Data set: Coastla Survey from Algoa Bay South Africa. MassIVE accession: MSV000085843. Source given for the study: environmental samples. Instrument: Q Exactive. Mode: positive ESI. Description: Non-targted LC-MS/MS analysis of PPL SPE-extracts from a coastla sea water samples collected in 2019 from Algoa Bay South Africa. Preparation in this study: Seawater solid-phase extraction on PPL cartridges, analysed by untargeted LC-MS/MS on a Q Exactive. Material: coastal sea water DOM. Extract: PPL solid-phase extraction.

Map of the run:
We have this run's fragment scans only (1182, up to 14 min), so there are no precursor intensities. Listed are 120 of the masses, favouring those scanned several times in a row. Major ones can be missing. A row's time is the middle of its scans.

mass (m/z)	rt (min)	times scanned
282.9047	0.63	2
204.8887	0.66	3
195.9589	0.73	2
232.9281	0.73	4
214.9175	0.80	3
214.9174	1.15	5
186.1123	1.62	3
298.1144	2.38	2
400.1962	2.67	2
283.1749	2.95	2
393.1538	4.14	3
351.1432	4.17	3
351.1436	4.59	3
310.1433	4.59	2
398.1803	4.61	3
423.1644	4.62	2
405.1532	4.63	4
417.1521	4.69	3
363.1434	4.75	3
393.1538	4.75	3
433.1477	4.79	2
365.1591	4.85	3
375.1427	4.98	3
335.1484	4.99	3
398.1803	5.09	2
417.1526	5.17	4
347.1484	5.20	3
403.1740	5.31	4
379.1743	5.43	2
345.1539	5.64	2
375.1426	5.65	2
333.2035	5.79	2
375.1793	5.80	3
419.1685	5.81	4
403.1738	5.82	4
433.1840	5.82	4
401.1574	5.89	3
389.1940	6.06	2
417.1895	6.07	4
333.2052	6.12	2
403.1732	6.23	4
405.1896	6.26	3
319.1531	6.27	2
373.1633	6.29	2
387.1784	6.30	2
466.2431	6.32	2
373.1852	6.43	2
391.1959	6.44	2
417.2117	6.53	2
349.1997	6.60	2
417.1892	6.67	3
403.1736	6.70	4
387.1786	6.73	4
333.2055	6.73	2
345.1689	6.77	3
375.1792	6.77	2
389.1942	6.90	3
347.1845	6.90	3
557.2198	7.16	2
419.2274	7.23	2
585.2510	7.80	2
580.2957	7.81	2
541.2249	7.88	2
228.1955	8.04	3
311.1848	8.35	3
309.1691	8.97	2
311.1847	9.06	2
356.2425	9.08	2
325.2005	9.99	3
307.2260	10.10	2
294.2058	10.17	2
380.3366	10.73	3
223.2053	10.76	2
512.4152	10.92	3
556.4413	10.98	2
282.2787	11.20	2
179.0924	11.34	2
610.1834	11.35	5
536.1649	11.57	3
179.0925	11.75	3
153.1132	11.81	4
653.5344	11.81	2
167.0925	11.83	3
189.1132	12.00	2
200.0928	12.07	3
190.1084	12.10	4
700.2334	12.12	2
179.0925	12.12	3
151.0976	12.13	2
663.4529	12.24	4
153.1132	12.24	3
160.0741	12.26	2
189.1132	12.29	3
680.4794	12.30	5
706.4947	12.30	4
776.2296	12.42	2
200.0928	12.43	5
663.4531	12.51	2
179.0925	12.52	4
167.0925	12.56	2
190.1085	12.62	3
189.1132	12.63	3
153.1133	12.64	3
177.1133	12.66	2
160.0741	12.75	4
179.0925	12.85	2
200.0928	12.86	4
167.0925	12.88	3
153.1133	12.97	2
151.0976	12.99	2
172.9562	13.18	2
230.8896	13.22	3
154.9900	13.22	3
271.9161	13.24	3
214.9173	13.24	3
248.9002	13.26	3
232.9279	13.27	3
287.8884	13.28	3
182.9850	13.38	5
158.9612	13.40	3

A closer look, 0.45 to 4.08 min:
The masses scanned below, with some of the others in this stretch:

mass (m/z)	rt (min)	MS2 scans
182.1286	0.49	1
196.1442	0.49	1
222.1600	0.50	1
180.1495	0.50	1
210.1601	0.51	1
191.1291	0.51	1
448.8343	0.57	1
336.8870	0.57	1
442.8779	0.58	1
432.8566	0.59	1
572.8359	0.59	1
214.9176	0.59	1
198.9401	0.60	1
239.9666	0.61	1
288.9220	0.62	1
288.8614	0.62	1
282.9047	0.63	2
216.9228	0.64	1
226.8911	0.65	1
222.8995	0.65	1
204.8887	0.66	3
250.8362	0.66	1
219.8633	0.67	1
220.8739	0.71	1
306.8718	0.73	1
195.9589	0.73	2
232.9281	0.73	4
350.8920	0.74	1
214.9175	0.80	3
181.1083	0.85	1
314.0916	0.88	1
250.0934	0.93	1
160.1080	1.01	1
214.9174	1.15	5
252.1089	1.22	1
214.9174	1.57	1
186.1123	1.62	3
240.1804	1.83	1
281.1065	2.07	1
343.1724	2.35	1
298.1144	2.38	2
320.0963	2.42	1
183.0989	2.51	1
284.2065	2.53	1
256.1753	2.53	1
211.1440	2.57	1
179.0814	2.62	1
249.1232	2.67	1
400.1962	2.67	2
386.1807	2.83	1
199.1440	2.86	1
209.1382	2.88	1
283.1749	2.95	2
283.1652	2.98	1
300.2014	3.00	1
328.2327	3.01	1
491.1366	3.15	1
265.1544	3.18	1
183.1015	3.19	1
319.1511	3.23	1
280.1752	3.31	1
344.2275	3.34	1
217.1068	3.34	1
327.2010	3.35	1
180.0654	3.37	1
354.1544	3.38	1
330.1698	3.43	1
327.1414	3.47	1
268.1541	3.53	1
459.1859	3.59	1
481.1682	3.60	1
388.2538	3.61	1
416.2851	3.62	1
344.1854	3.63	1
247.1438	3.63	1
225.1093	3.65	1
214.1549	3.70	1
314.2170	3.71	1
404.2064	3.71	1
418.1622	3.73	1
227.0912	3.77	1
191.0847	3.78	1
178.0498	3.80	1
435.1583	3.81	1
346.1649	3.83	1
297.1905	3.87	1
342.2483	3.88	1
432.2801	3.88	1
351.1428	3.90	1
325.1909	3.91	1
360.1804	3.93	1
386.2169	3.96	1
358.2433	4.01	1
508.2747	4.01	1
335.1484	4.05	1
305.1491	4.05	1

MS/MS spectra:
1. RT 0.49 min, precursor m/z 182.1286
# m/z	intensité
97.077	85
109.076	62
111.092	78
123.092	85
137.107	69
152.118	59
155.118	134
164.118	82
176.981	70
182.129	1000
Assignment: Ion formula C9H16N3O+; adduct and structure open.
Annotated peaks:
m/z 97.077 C5H9N2+ (C4H7NO lost)
m/z 109.076 C6H9N2+ (C3H7NO lost)
m/z 111.092 C6H11N2+ (C3H5NO lost)
m/z 123.092 C7H11N2+ (C2H5NO lost)
m/z 137.107 C8H13N2+ (CH3NO lost)
m/z 152.118 C8H14N3+ (CH2O lost)
m/z 155.118 C8H15N2O+ (HCN lost)
m/z 164.118 C9H14N3+ (H2O lost)
m/z 182.129 C9H16N3O+ precursor

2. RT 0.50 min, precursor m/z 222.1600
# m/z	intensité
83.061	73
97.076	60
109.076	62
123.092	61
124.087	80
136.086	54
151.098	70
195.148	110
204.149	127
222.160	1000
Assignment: Ion formula probably C12H20N3O+.
Annotated peaks:
m/z 83.061 C4H7N2+
m/z 97.076 C5H9N2+
m/z 109.076 C6H9N2+
m/z 123.092 C7H11N2+ (C5H9NO lost)
m/z 124.087 C6H10N3+ (C6H10O lost)
m/z 136.086 C7H10N3+ (C5H10O lost)
m/z 204.149 C12H18N3+ (H2O lost)
m/z 222.160 C12H20N3O+ precursor
Chance of each structure for C12H21N3O2 [M+H-H2O]+:
CCCn1cnc(CC(CCCN)C(=O)O)c1 0.20
none of these 0.80

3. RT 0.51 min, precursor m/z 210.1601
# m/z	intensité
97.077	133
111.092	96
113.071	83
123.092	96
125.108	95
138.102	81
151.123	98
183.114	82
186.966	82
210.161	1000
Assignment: Ion formula probably C11H20N3O+.
Annotated peaks:
m/z 97.077 C5H9N2+
m/z 111.092 C6H11N2+ (C5H9NO lost)
m/z 113.071 C5H9N2O+ (C6H11N lost)
m/z 123.092 C7H11N2+ (C4H9NO lost)
m/z 125.108 C7H13N2+ (C4H7NO lost)
m/z 138.102 C7H12N3+ (C4H8O lost)
m/z 151.123 C9H15N2+ (C2H5NO lost)
m/z 210.161 C11H20N3O+ precursor

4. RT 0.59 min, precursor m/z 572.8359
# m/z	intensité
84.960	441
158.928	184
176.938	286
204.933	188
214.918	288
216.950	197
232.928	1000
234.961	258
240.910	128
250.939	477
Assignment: Likely inorganic or metal-containing ion.

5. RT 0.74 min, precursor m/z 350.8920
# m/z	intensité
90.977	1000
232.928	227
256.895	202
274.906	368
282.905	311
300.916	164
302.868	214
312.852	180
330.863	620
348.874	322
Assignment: Likely inorganic or metal-containing ion.

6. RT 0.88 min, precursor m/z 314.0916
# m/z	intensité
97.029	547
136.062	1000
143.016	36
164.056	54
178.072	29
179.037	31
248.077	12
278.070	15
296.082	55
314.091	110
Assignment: Level 2: 5'-Deoxy-5'-(methylsulfinyl)adenosine | C11H15N5O4S | [M+H]+ | CS(=O)CC1OC(n2cnc3c(N)ncnc32)C(O)C1O. Compound class: Nucleosides, nucleotides, and analogues / 5'-deoxyribonucleosides.
Annotated peaks:
m/z 97.029 C5H5O2+
m/z 136.062 C5H6N5+ protonated adenine
m/z 143.016 C6H7O2S+
m/z 164.056 C6H6N5O+
m/z 178.072 C7H8N5O+
m/z 314.091 C11H16N5O4S+ precursor

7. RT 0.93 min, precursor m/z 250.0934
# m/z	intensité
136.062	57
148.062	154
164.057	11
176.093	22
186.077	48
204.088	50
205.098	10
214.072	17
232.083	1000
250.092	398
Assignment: C10H12N5O3+; most likely C10H11N5O3 as [M+H]+. No structure assigned.
Annotated peaks:
m/z 136.062 C5H6N5+
m/z 148.062 C6H6N5+
m/z 186.077 C9H8N5+ (CH2O2 + H2O lost)
m/z 204.088 C9H10N5O+ (CH2O2 lost)
m/z 232.083 C10H10N5O2+ (H2O lost)
m/z 250.092 C10H12N5O3+ precursor
Chance of each structure for C10H11N5O3 [M+H]+:
O=C(O)C(=CCNc1ncnc2nc[nH]c12)CO (in silico) 0.08
8,5'-Cyclo-2'-deoxyadenosine, Nc1ncnc2c1nc1n2C2CC(O)C(O2)C1O 0.06
none of these 0.86

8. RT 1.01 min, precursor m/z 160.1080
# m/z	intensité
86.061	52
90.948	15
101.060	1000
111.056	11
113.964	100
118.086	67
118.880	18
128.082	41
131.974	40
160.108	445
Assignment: C6H14N3O2+; most likely C6H13N3O2 as [M+H]+. No structure assigned. Class: Carboxylic acids and derivatives.
Annotated peaks:
m/z 86.061 C4H8NO+ (C2H6N2O lost)
m/z 101.060 C5H9O2+ (CH5N3 lost)
m/z 118.086 C5H12NO2+ (CH2N2 lost)
m/z 128.082 C5H10N3O+ (CH4O lost)
m/z 160.108 C6H14N3O2+ precursor
Chance of each structure for C6H13N3O2 [M+H]+:
Guanidinobutyric acid methyl ester, COC(=O)CCCNC(=N)N 0.37
delta-guanidinovaleric acid, N=C(N)NCCCCC(=O)O 0.07
none of these 0.56

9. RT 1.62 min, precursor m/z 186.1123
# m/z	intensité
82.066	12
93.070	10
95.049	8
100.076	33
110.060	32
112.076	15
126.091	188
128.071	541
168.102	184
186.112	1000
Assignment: Ion formula C9H16NO3+; adduct and structure open.
Annotated peaks:
m/z 100.076 C5H10NO+ (C4H6O2 lost)
m/z 110.060 C6H8NO+ (C3H8O2 lost)
m/z 126.091 C7H12NO+ (C2H4O2 lost)
m/z 128.071 C6H10NO2+ (C3H6O lost)
m/z 168.102 C9H14NO2+ (H2O lost)
m/z 186.112 C9H16NO3+ precursor

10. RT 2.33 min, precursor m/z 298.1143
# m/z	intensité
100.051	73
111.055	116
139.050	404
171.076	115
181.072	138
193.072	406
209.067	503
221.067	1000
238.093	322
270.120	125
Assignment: Ion formula C11H16N5O5+; adduct and structure open.
Annotated peaks:
m/z 100.051 C3H6N3O+
m/z 111.055 C5H7N2O+
m/z 139.050 C6H7N2O2+
m/z 171.076 C7H11N2O3+
m/z 181.072 C7H9N4O2+
m/z 193.072 C8H9N4O2+
m/z 209.067 C8H9N4O3+ (C3H7NO2 lost)
m/z 221.067 C9H9N4O3+ (C2H7NO2 lost)
m/z 238.093 C9H12N5O3+ (C2H4O2 lost)
m/z 270.120 C10H16N5O4+ (CO lost)

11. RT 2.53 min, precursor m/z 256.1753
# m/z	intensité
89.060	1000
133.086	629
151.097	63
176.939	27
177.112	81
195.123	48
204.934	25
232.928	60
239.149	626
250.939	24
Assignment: [M+NH4]+ of C10H22O6: pentaethylene glycol, OCCOCCOCCOCCOCCO. Class: Organooxygen compounds.
Annotated peaks:
m/z 89.060 C4H9O2+ (piece *CCOCCO)
m/z 133.086 C6H13O3+ (piece *CCOCCOCCO)
m/z 151.097 C6H15O4+ (piece *OCCOCCOCCO)
m/z 177.112 C8H17O4+ (piece *CCOCCOCCOCCO)
m/z 195.123 C8H19O5+ (piece *OCCOCCOCCOCCO)
m/z 239.149 C10H23O6+ (NH3 lost)
Chance of each structure for C10H22O6 [M+NH4]+:
pentaethylene glycol, OCCOCCOCCOCCOCCO 0.91
none of these 0.09

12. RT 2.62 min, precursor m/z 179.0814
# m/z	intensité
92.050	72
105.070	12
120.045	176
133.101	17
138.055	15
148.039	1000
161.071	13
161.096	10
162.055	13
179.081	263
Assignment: Ion formula C9H11N2O2+; adduct and structure open.
Annotated peaks:
m/z 92.050 C6H6N+ (C3H5NO2 lost)
m/z 120.045 C7H6NO+ (C2H5NO lost)
m/z 148.039 C8H6NO2+ (CH5N lost)
m/z 179.081 C9H11N2O2+ precursor

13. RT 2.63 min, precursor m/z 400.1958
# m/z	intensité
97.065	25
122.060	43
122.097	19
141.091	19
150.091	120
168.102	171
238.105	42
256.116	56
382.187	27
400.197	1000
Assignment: C19H29NO8, [M+H]+: Onetine or an isomer (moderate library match). CC1CC(O)(C(C)O)C(=O)OC2CCN(C)CC=C(COC(=O)C1(C)O)C2=O. Compound class: Phenylpropanoids and polyketides > Macrolides and analogues.
Annotated peaks:
m/z 97.065 C6H9O+
m/z 122.060 C7H8NO+
m/z 122.097 C8H12N+
m/z 141.091 C8H13O2+
m/z 150.091 C9H12NO+
m/z 168.102 C9H14NO2+
m/z 382.187 C19H28NO7+ (H2O lost)
m/z 400.197 C19H30NO8+ precursor

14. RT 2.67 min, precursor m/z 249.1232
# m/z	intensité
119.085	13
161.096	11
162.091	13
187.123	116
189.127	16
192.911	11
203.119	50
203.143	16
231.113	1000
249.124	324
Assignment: C13H17N2O3+; most likely C13H16N2O3 as [M+H]+. No structure assigned.
Annotated peaks:
m/z 187.123 C12H15N2+ (CH2O3 lost)
m/z 231.113 C13H15N2O2+ (H2O lost)
m/z 249.124 C13H17N2O3+ precursor
Chance of each structure for C13H16N2O3 [M+H]+:
CC1=C(N2CC2)C(=O)C(CCO)=C(N2CC2)C1=O 0.07
Cc1c(CO)c2c(n1C)C(=O)C=C(N(C)C)C2=O 0.07
none of these 0.86

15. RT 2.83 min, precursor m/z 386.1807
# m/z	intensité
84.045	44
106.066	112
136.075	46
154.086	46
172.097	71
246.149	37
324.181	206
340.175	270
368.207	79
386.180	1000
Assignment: C18H28NO8+; most likely C18H27NO8 as [M+H]+. No structure assigned.
Annotated peaks:
m/z 84.045 C4H6NO+
m/z 106.066 C7H8N+
m/z 136.075 C8H10NO+
m/z 154.086 C8H12NO2+
m/z 172.097 C8H14NO3+
m/z 246.149 C15H20NO2+
m/z 324.181 C17H26NO5+ (CH2O3 lost)
m/z 340.175 C17H26NO6+ (CH2O2 lost)
m/z 386.180 C18H28NO8+ precursor

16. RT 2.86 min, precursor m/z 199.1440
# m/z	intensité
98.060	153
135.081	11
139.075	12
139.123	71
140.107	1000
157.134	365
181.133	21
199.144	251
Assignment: Ion formula C10H19N2O2+; adduct and structure open.
Annotated peaks:
m/z 98.060 C5H8NO+
m/z 139.123 C8H15N2+ (C2H4O2 lost)
m/z 140.107 C8H14NO+ (C2H5NO lost)
m/z 157.134 C8H17N2O+ (C2H2O lost)
m/z 199.144 C10H19N2O2+ precursor

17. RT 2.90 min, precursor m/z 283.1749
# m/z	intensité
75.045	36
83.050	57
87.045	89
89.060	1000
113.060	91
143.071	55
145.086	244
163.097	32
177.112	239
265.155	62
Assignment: C12H27O7+; most likely C12H26O7 as [M+H]+. No structure assigned.
Annotated peaks:
m/z 83.050 C5H7O+
m/z 87.045 C4H7O2+
m/z 89.060 C4H9O2+
m/z 113.060 C6H9O2+
m/z 143.071 C7H11O3+
m/z 145.086 C7H13O3+
m/z 177.112 C8H17O4+
Chance of each structure for C12H26O7 [M+H]+:
COC(CO)COCC(COCC(CO)OC)OC 0.18
COCC(O)COCC(COCC(O)COC)OC (in silico) 0.05
COCC(O)COCC(COC)OCC(O)COC (in silico) 0.03
none of these 0.74

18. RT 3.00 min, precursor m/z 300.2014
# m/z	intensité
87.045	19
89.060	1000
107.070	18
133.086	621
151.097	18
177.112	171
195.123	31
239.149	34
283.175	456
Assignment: Appears at about the same time as scan 17, and together they fit one molecule, C12H26O7, as [M+H]+ there and [M+NH4]+ here. [M+NH4]+ of C12H26O7: Hexaethylene glycol, OCCOCCOCCOCCOCCOCCO. Class: Organooxygen compounds.
Annotated peaks:
m/z 89.060 C4H9O2+ (piece *CCOCCO)
m/z 133.086 C6H13O3+ (piece *CCOCCOCCO)
m/z 283.175 C12H27O7+ (NH3 lost)
Chance of each structure for C12H26O7 [M+NH4]+:
Hexaethylene glycol, OCCOCCOCCOCCOCCOCCO 0.95
none of these 0.05

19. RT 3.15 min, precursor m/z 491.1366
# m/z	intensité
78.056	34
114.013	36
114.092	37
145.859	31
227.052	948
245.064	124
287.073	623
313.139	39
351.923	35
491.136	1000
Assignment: C18H28NaO14+; most likely C18H28O14 as [M+Na]+. No structure assigned.
Annotated peaks:
m/z 227.052 C8H12NaO6+
m/z 245.064 C8H14NaO7+
m/z 287.073 C10H16NaO8+
m/z 491.136 C18H28NaO14+ precursor
Chance of each structure for C18H28O14 [M+Na]+:
CC(=O)OCC1OC(OC2(CO)OC(COC(C)=O)C(OC(C)=O)C2O)C(O)C(O)C1O 0.06
CC(=O)OCC1OC(OC2(COC(C)=O)OC(CO)C(O)C2O)C(O)C(OC(C)=O)C1O 0.04
CC(=O)OCC1OC(CO)(OC2OC(CO)C(O)C(OC(C)=O)C2O)C(O)C1OC(C)=O 0.03
none of these 0.87

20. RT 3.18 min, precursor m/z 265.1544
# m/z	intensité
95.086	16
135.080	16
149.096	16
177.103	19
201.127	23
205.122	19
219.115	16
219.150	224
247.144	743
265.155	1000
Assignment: C14H21N2O3+; most likely C14H20N2O3 as [M+H]+. No structure assigned.
Annotated peaks:
m/z 219.150 C13H19N2O+ (CH2O2 lost)
m/z 247.144 C14H19N2O2+ (H2O lost)
m/z 265.155 C14H21N2O3+ precursor

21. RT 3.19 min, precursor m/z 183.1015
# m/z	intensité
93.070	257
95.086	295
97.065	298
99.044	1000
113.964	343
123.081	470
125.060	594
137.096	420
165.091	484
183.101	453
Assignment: Ion formula C10H15O3+; adduct and structure open.
Annotated peaks:
m/z 93.070 C7H9+ (C3H6O3 lost)
m/z 95.086 C7H11+ (C3H4O3 lost)
m/z 97.065 C6H9O+ (C4H6O2 lost)
m/z 99.044 C5H7O2+ (C5H8O lost)
m/z 123.081 C8H11O+ (C2H4O2 lost)
m/z 125.060 C7H9O2+ (C3H6O lost)
m/z 137.096 C9H13O+ (CH2O2 lost)
m/z 165.091 C10H13O2+ (H2O lost)
m/z 183.101 C10H15O3+ precursor

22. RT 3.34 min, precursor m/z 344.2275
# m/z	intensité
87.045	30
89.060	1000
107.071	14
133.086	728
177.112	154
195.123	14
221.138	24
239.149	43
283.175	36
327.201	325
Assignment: [M+NH4]+ of C14H30O8: heptaethylene glycol, OCCOCCOCCOCCOCCOCCOCCO. Class: Organooxygen compounds.
Annotated peaks:
m/z 89.060 C4H9O2+ (piece *CCOCCO)
m/z 133.086 C6H13O3+ (piece *CCOCCOCCO)
m/z 177.112 C8H17O4+ (piece *CCOCCOCCOCCO)
m/z 239.149 C10H23O6+ (piece *OCCOCCOCCOCCOCCO)
m/z 327.201 C14H31O8+ (NH3 lost)
Chance of each structure for C14H30O8 [M+NH4]+:
heptaethylene glycol, OCCOCCOCCOCCOCCOCCOCCO 0.96
none of these 0.04

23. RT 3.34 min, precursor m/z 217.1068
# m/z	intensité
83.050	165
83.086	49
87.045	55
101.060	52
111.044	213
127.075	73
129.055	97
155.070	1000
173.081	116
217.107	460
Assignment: C10H17O5+; most likely C10H16O5 as [M+H]+. No structure assigned.
Annotated peaks:
m/z 83.050 C5H7O+
m/z 83.086 C6H11+
m/z 87.045 C4H7O2+
m/z 101.060 C5H9O2+
m/z 111.044 C6H7O2+
m/z 127.075 C7H11O2+ (C3H6O3 lost)
m/z 129.055 C6H9O3+ (C4H8O2 lost)
m/z 155.070 C8H11O3+ (C2H6O2 lost)
m/z 173.081 C8H13O4+ (C2H4O lost)
m/z 217.107 C10H17O5+ precursor

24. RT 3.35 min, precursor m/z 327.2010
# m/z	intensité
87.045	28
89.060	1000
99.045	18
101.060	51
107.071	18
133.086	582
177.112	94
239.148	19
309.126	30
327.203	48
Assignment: Elutes with scan 22, and the two masses fit one molecule, C14H30O8, as [M+NH4]+ there and [M+H]+ here. So this ion is probably C14H31O8+.
Annotated peaks:
m/z 89.060 C4H9O2+
m/z 101.060 C5H9O2+
m/z 133.086 C6H13O3+
m/z 177.112 C8H17O4+
m/z 327.203 C14H31O8+ precursor

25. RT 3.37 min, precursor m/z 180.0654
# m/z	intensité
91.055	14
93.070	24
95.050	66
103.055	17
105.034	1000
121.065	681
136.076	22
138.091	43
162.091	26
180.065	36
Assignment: Ion formula C9H10NO3+; adduct and structure open. Class: Benzene and substituted derivatives.
Annotated peaks:
m/z 95.050 C6H7O+ (C3H3NO2 lost)
m/z 105.034 C7H5O+ (C2H5NO2 lost)
m/z 121.065 C8H9O+ (CHNO2 lost)
m/z 180.065 C9H10NO3+ precursor

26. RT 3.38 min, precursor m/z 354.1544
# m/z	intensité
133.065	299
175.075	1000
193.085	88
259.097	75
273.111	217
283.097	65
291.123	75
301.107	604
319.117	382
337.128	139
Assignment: Ion formula C17H24NO7+; adduct and structure open.
Annotated peaks:
m/z 133.065 C9H9O+
m/z 175.075 C11H11O2+
m/z 193.085 C11H13O3+
m/z 259.097 C15H15O4+
m/z 283.097 C17H15O4+
m/z 291.123 C16H19O5+ (CH5NO2 lost)
m/z 301.107 C17H17O5+ (2 H2O + NH3 lost)
m/z 319.117 C17H19O6+ (H2O + NH3 lost)
m/z 337.128 C17H21O7+ (NH3 lost)

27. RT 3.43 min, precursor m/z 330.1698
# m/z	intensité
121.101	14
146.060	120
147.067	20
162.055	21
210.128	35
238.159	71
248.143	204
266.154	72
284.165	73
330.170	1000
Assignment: C19H24NO4+; most likely C19H23NO4 as [M+H]+. No structure assigned.
Annotated peaks:
m/z 121.101 C9H13+
m/z 146.060 C9H8NO+
m/z 147.067 C9H9NO+•
m/z 162.055 C9H8NO2+
m/z 210.128 C15H16N+
m/z 238.159 C17H20N+ (C2H4O4 lost)
m/z 248.143 C18H18N+
m/z 266.154 C18H20NO+ (CH2O2 + H2O lost)
m/z 284.165 C18H22NO2+ (CH2O2 lost)
m/z 330.170 C19H24NO4+ precursor

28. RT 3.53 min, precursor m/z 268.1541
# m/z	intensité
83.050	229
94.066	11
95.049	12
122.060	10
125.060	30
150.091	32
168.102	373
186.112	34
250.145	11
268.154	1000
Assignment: Ion formula C14H22NO4+; adduct and structure open.
Annotated peaks:
m/z 83.050 C5H7O+
m/z 125.060 C7H9O2+
m/z 150.091 C9H12NO+
m/z 168.102 C9H14NO2+
m/z 186.112 C9H16NO3+ (C5H6O lost)
m/z 268.154 C14H22NO4+ precursor

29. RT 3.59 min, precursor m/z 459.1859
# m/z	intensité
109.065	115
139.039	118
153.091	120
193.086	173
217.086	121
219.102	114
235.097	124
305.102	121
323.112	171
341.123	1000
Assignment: Ion formula probably C21H31O11+.
Annotated peaks:
m/z 109.065 C7H9O+
m/z 139.039 C7H7O3+
m/z 153.091 C9H13O2+
m/z 193.086 C11H13O3+
m/z 217.086 C13H13O3+
m/z 219.102 C13H15O3+
m/z 235.097 C13H15O4+
m/z 323.112 C16H19O7+
m/z 341.123 C16H21O8+

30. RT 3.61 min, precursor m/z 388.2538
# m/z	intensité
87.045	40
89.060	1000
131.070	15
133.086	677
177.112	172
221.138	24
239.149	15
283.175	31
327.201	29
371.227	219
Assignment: [M+NH4]+ of C16H34O9: Octaethylene glycol, OCCOCCOCCOCCOCCOCCOCCOCCO. Class: Organooxygen compounds.
Annotated peaks:
m/z 87.045 C4H7O2+
m/z 89.060 C4H9O2+ (piece *CCOCCO)
m/z 133.086 C6H13O3+ (piece *CCOCCOCCO)
m/z 177.112 C8H17O4+ (piece *CCOCCOCCOCCO)
m/z 371.227 C16H35O9+ (NH3 lost)
Chance of each structure for C16H34O9 [M+NH4]+:
Octaethylene glycol, OCCOCCOCCOCCOCCOCCOCCOCCO 0.91
none of these 0.09

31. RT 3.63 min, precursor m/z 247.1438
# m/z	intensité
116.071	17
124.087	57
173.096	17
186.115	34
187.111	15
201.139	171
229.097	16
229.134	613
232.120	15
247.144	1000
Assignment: Ion formula C14H19N2O2+; adduct and structure open.
Annotated peaks:
m/z 201.139 C13H17N2+ (CH2O2 lost)
m/z 229.134 C14H17N2O+ (H2O lost)
m/z 247.144 C14H19N2O2+ precursor

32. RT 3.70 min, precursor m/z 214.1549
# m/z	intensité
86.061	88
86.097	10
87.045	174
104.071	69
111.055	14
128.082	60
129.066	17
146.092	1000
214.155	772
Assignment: C10H20N3O2+; most likely C10H19N3O2 as [M+H]+. No structure assigned.
Annotated peaks:
m/z 86.061 C4H8NO+
m/z 87.045 C4H7O2+
m/z 104.071 C4H10NO2+
m/z 128.082 C5H10N3O+ (C5H10O lost)
m/z 146.092 C5H12N3O2+ (C5H8 lost)
m/z 214.155 C10H20N3O2+ precursor
Chance of each structure for C10H19N3O2 [M+H]+:
CC(C)=CCNC(N)=NCCCC(=O)O 0.21
N-(3-carboxypropyl)-N-(3-methyl-2-butenyl) guanidine, CC(C)=CCN(CCCC(=O)O)C(=N)N 0.10
CC(C)=CCOC(=O)CCCN=C(N)N (in silico) 0.06
none of these 0.63

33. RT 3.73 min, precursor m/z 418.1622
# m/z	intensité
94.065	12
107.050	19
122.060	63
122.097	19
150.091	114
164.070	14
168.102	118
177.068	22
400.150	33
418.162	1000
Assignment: C19H29ClNO7+; most likely C19H28ClNO7 as [M+H]+. No structure assigned.
Annotated peaks:
m/z 94.065 C6H8N+
m/z 107.050 C7H7O+
m/z 122.060 C7H8NO+
m/z 122.097 C8H12N+
m/z 150.091 C9H12NO+
m/z 164.070 C9H10NO2+
m/z 168.102 C9H14NO2+
m/z 177.068 C8H14ClO2+
m/z 418.162 C19H29ClNO7+ precursor

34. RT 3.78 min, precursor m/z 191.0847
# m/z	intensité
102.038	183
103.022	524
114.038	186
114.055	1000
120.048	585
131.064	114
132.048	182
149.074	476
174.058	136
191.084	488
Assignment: C7H15N2O2S+; most likely C7H14N2O2S as [M+H]+. No structure assigned. Class: Carboxylic acids and derivatives.
Annotated peaks:
m/z 102.038 C4H8NS+ (C3H7NO2 lost)
m/z 103.022 C4H7OS+ (C3H8N2O lost)
m/z 114.038 C5H8NS+ (C2H7NO2 lost)
m/z 114.055 C5H8NO2+ (C2H7NS lost)
m/z 120.048 C4H10NOS+ (C3H5NO lost)
m/z 131.064 C5H11N2S+ (C2H4O2 lost)
m/z 132.048 C5H10NOS+ (C2H5NO lost)
m/z 149.074 C5H13N2OS+ (C2H2O lost)
m/z 174.058 C7H12NO2S+ (NH3 lost)
m/z 191.084 C7H15N2O2S+ precursor
Chance of each structure for C7H14N2O2S [M+H]+:
S-[2-(3-aminopropanoylamino)ethyl] ethanethioate, CC(=O)SCCNC(=O)CCN 0.38
CC(=O)NCCC(=O)SCCN (in silico) 0.04
none of these 0.58

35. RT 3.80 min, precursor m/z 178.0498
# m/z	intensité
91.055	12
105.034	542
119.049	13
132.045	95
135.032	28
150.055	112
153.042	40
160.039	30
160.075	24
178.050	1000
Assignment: C9H8NO3+; most likely C9H7NO3 as [M+H]+. No structure assigned.
Annotated peaks:
m/z 105.034 C7H5O+ (C2H3NO2 lost)
m/z 132.045 C8H6NO+ (CH2O2 lost)
m/z 150.055 C8H8NO2+ (CO lost)
m/z 160.039 C9H6NO2+ (H2O lost)
m/z 178.050 C9H8NO3+ precursor

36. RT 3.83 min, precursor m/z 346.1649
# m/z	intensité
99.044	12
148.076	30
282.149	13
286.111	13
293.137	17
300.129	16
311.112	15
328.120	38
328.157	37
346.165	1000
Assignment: Losses from the precursor: CH2O2 + H2O to 282.149. By mass alone: 99.044 C5H7O2+. No confident formula. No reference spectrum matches.

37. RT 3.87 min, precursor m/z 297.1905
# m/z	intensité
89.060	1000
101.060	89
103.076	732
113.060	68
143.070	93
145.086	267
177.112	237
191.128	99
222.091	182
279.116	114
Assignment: C13H29O7+; most likely C13H28O7 as [M+H]+. No structure assigned.
Annotated peaks:
m/z 89.060 C4H9O2+
m/z 101.060 C5H9O2+
m/z 103.076 C5H11O2+
m/z 113.060 C6H9O2+
m/z 143.070 C7H11O3+
m/z 145.086 C7H13O3+
m/z 177.112 C8H17O4+
m/z 191.128 C9H19O4+

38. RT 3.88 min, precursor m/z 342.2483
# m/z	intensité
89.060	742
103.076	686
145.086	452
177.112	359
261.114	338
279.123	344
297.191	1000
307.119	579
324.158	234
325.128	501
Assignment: Losses from the precursor: C2H7N to 297.191. By mass alone: 103.076 C5H11O2+, 89.060 C4H9O2+. Often a marker: 89.060 (polyethylene glycol unit); isomers are possible. No confident formula. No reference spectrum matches.

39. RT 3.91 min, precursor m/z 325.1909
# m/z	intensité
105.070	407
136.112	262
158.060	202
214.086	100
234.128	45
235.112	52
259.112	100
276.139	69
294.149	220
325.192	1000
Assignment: Ion formula C20H25N2O2+; adduct and structure open.
Annotated peaks:
m/z 105.070 C8H9+
m/z 136.112 C9H14N+
m/z 158.060 C10H8NO+
m/z 214.086 C13H12NO2+
m/z 234.128 C17H16N+ (C3H9NO2 lost)
m/z 235.112 C17H15O+ (C3H10N2O lost)
m/z 276.139 C19H18NO+
m/z 294.149 C19H20NO2+ (CH5N lost)
m/z 325.192 C20H25N2O2+ precursor

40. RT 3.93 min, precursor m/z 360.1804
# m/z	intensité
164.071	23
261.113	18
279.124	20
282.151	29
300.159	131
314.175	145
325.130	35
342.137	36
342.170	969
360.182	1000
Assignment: Ion formula C20H26NO5+; adduct and structure open.
Annotated peaks:
m/z 300.159 C18H22NO3+ (C2H4O2 lost)
m/z 314.175 C19H24NO3+ (CH2O2 lost)
m/z 342.170 C20H24NO4+ (H2O lost)
m/z 360.182 C20H26NO5+ precursor

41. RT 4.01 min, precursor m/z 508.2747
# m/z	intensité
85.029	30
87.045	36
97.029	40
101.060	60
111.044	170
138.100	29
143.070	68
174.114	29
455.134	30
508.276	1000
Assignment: Ion formula C23H42NO11+; adduct and structure open.
Annotated peaks:
m/z 85.029 C4H5O2+
m/z 87.045 C4H7O2+
m/z 97.029 C5H5O2+
m/z 101.060 C5H9O2+
m/z 111.044 C6H7O2+
m/z 143.070 C7H11O3+
m/z 508.276 C23H42NO11+ precursor

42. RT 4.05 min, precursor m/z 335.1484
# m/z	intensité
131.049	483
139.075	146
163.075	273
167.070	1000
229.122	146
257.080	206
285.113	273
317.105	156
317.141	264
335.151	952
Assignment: Ion formula C18H23O6+; adduct and structure open.
Annotated peaks:
m/z 131.049 C9H7O+
m/z 139.075 C8H11O2+
m/z 163.075 C10H11O2+
m/z 167.070 C9H11O3+
m/z 229.122 C15H17O2+
m/z 257.080 C15H13O4+
m/z 285.113 C17H17O4+
m/z 335.151 C18H23O6+ precursor

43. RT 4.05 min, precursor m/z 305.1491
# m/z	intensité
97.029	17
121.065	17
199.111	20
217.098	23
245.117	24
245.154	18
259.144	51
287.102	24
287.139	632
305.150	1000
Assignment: Ion formula C16H21N2O4+; adduct and structure open.
Annotated peaks:
m/z 259.144 C15H19N2O2+ (CH2O2 lost)
m/z 287.139 C16H19N2O3+ (H2O lost)
m/z 305.150 C16H21N2O4+ precursor
Chance of each structure for C16H20N2O4 [M+H]+:
CC1CC2OC(=O)C3(CCN=N3)C2C(O)C2(C)C(=O)C=CC12 0.08
CCC1C(=O)NC(C=C2NC(=O)C(CCC(=O)O)=C2C)=C1C 0.05
CCC1=C(C=C2NC(=O)C(CCC(=O)O)=C2C)NC(=O)C1C 0.04
none of these 0.83

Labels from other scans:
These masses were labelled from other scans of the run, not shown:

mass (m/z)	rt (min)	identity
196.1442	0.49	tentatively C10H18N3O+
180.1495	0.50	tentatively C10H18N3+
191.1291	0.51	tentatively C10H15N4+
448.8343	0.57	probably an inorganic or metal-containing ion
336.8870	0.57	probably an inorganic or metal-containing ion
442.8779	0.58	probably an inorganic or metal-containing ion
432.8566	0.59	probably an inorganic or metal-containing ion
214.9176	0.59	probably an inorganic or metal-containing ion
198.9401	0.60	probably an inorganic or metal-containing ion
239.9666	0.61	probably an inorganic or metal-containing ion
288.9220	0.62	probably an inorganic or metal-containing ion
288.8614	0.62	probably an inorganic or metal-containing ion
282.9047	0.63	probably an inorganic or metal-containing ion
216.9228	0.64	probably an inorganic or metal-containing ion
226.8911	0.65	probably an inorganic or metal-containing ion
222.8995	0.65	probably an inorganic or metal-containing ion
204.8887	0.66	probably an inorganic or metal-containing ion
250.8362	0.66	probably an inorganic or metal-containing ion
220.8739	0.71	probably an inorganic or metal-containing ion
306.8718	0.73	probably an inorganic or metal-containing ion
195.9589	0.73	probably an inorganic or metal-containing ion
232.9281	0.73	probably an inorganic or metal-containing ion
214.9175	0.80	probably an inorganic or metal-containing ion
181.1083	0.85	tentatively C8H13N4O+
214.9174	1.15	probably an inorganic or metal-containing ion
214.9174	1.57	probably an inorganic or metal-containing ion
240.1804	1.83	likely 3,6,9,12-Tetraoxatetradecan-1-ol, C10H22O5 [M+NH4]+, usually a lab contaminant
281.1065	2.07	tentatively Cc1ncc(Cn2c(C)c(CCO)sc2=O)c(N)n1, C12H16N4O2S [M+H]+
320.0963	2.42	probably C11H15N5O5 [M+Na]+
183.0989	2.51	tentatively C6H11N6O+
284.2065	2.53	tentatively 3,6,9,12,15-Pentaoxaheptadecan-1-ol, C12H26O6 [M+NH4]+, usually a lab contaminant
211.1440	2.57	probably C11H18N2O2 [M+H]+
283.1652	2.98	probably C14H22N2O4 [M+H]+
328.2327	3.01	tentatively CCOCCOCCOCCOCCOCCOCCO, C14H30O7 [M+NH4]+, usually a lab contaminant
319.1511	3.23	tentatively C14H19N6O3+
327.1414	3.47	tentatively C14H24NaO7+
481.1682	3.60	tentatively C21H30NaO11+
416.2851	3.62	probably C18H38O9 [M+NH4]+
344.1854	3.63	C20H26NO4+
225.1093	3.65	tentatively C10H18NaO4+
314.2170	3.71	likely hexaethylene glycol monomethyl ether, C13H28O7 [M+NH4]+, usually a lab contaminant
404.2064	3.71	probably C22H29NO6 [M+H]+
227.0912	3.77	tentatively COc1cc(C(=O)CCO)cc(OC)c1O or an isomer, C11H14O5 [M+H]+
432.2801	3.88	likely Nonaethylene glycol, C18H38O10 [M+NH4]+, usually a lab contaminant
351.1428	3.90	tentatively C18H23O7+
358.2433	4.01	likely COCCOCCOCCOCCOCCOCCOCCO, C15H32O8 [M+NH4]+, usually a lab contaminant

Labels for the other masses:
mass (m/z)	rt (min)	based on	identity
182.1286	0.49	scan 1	C9H16N3O+
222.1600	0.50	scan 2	tentatively C12H20N3O+
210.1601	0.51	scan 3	tentatively C11H20N3O+
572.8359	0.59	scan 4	probably an inorganic or metal-containing ion
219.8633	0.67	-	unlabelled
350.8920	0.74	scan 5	probably an inorganic or metal-containing ion
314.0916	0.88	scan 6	putatively 5'-Deoxy-5'-(methylsulfinyl)adenosine, C11H15N5O4S [M+H]+
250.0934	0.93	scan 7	probably C10H11N5O3 [M+H]+
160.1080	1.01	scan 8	probably C6H13N3O2 [M+H]+
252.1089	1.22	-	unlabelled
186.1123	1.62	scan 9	C9H16NO3+
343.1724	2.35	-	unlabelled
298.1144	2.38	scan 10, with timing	probably [M+H]+ of the molecule that gives 320.0963 (C11H15N5O5)
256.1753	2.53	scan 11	pentaethylene glycol, C10H22O6 [M+NH4]+, usually a lab contaminant
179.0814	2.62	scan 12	C9H11N2O2+
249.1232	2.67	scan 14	probably C13H16N2O3 [M+H]+
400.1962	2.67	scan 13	tentatively Onetine or an isomer, C19H29NO8 [M+H]+
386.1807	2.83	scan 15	probably C18H27NO8 [M+H]+
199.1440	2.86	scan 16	C10H19N2O2+
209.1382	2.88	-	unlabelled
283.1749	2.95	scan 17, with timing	probably [M+H]+ of the molecule that gives 300.2014 (Hexaethylene glycol), usually a lab contaminant
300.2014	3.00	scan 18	Hexaethylene glycol, C12H26O7 [M+NH4]+, usually a lab contaminant
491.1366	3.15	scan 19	probably C18H28O14 [M+Na]+
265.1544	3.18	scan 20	probably C14H20N2O3 [M+H]+
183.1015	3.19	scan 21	C10H15O3+
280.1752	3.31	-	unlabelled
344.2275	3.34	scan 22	heptaethylene glycol, C14H30O8 [M+NH4]+, usually a lab contaminant
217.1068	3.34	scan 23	probably C10H16O5 [M+H]+
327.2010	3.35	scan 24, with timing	probably [M+H]+ of the molecule that gives 344.2275 (heptaethylene glycol), usually a lab contaminant
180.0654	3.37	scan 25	C9H10NO3+
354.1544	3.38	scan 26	C17H24NO7+
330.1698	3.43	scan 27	probably C19H23NO4 [M+H]+
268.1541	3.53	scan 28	C14H22NO4+
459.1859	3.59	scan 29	tentatively C21H31O11+
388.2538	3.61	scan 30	Octaethylene glycol, C16H34O9 [M+NH4]+, usually a lab contaminant
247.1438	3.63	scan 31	C14H19N2O2+
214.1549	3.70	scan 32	probably C10H19N3O2 [M+H]+
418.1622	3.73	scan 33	probably C19H28ClNO7 [M+H]+
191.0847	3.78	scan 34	probably C7H14N2O2S [M+H]+
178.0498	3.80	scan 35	probably C9H7NO3 [M+H]+
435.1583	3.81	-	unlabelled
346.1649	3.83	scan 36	unlabelled
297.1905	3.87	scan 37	probably C13H28O7 [M+H]+
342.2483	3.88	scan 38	unlabelled
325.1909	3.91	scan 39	C20H25N2O2+
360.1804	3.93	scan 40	C20H26NO5+
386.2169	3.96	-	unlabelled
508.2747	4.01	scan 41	C23H42NO11+
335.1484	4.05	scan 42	C18H23O6+
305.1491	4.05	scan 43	C16H21N2O4+

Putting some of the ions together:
- At 2.42 min, 2 masses probably come from one molecule, C11H15N5O5: 320.0963 [M+Na]+ and 298.1144 [M+H]+.
- At 3.00 min, 2 masses probably come from one molecule, Hexaethylene glycol (C12H26O7), usually a lab contaminant: 300.2014 [M+NH4]+ and 283.1749 [M+H]+.
- At 3.34 min, 2 masses probably come from one molecule, heptaethylene glycol (C14H30O8), usually a lab contaminant: 344.2275 [M+NH4]+ and 327.2010 [M+H]+.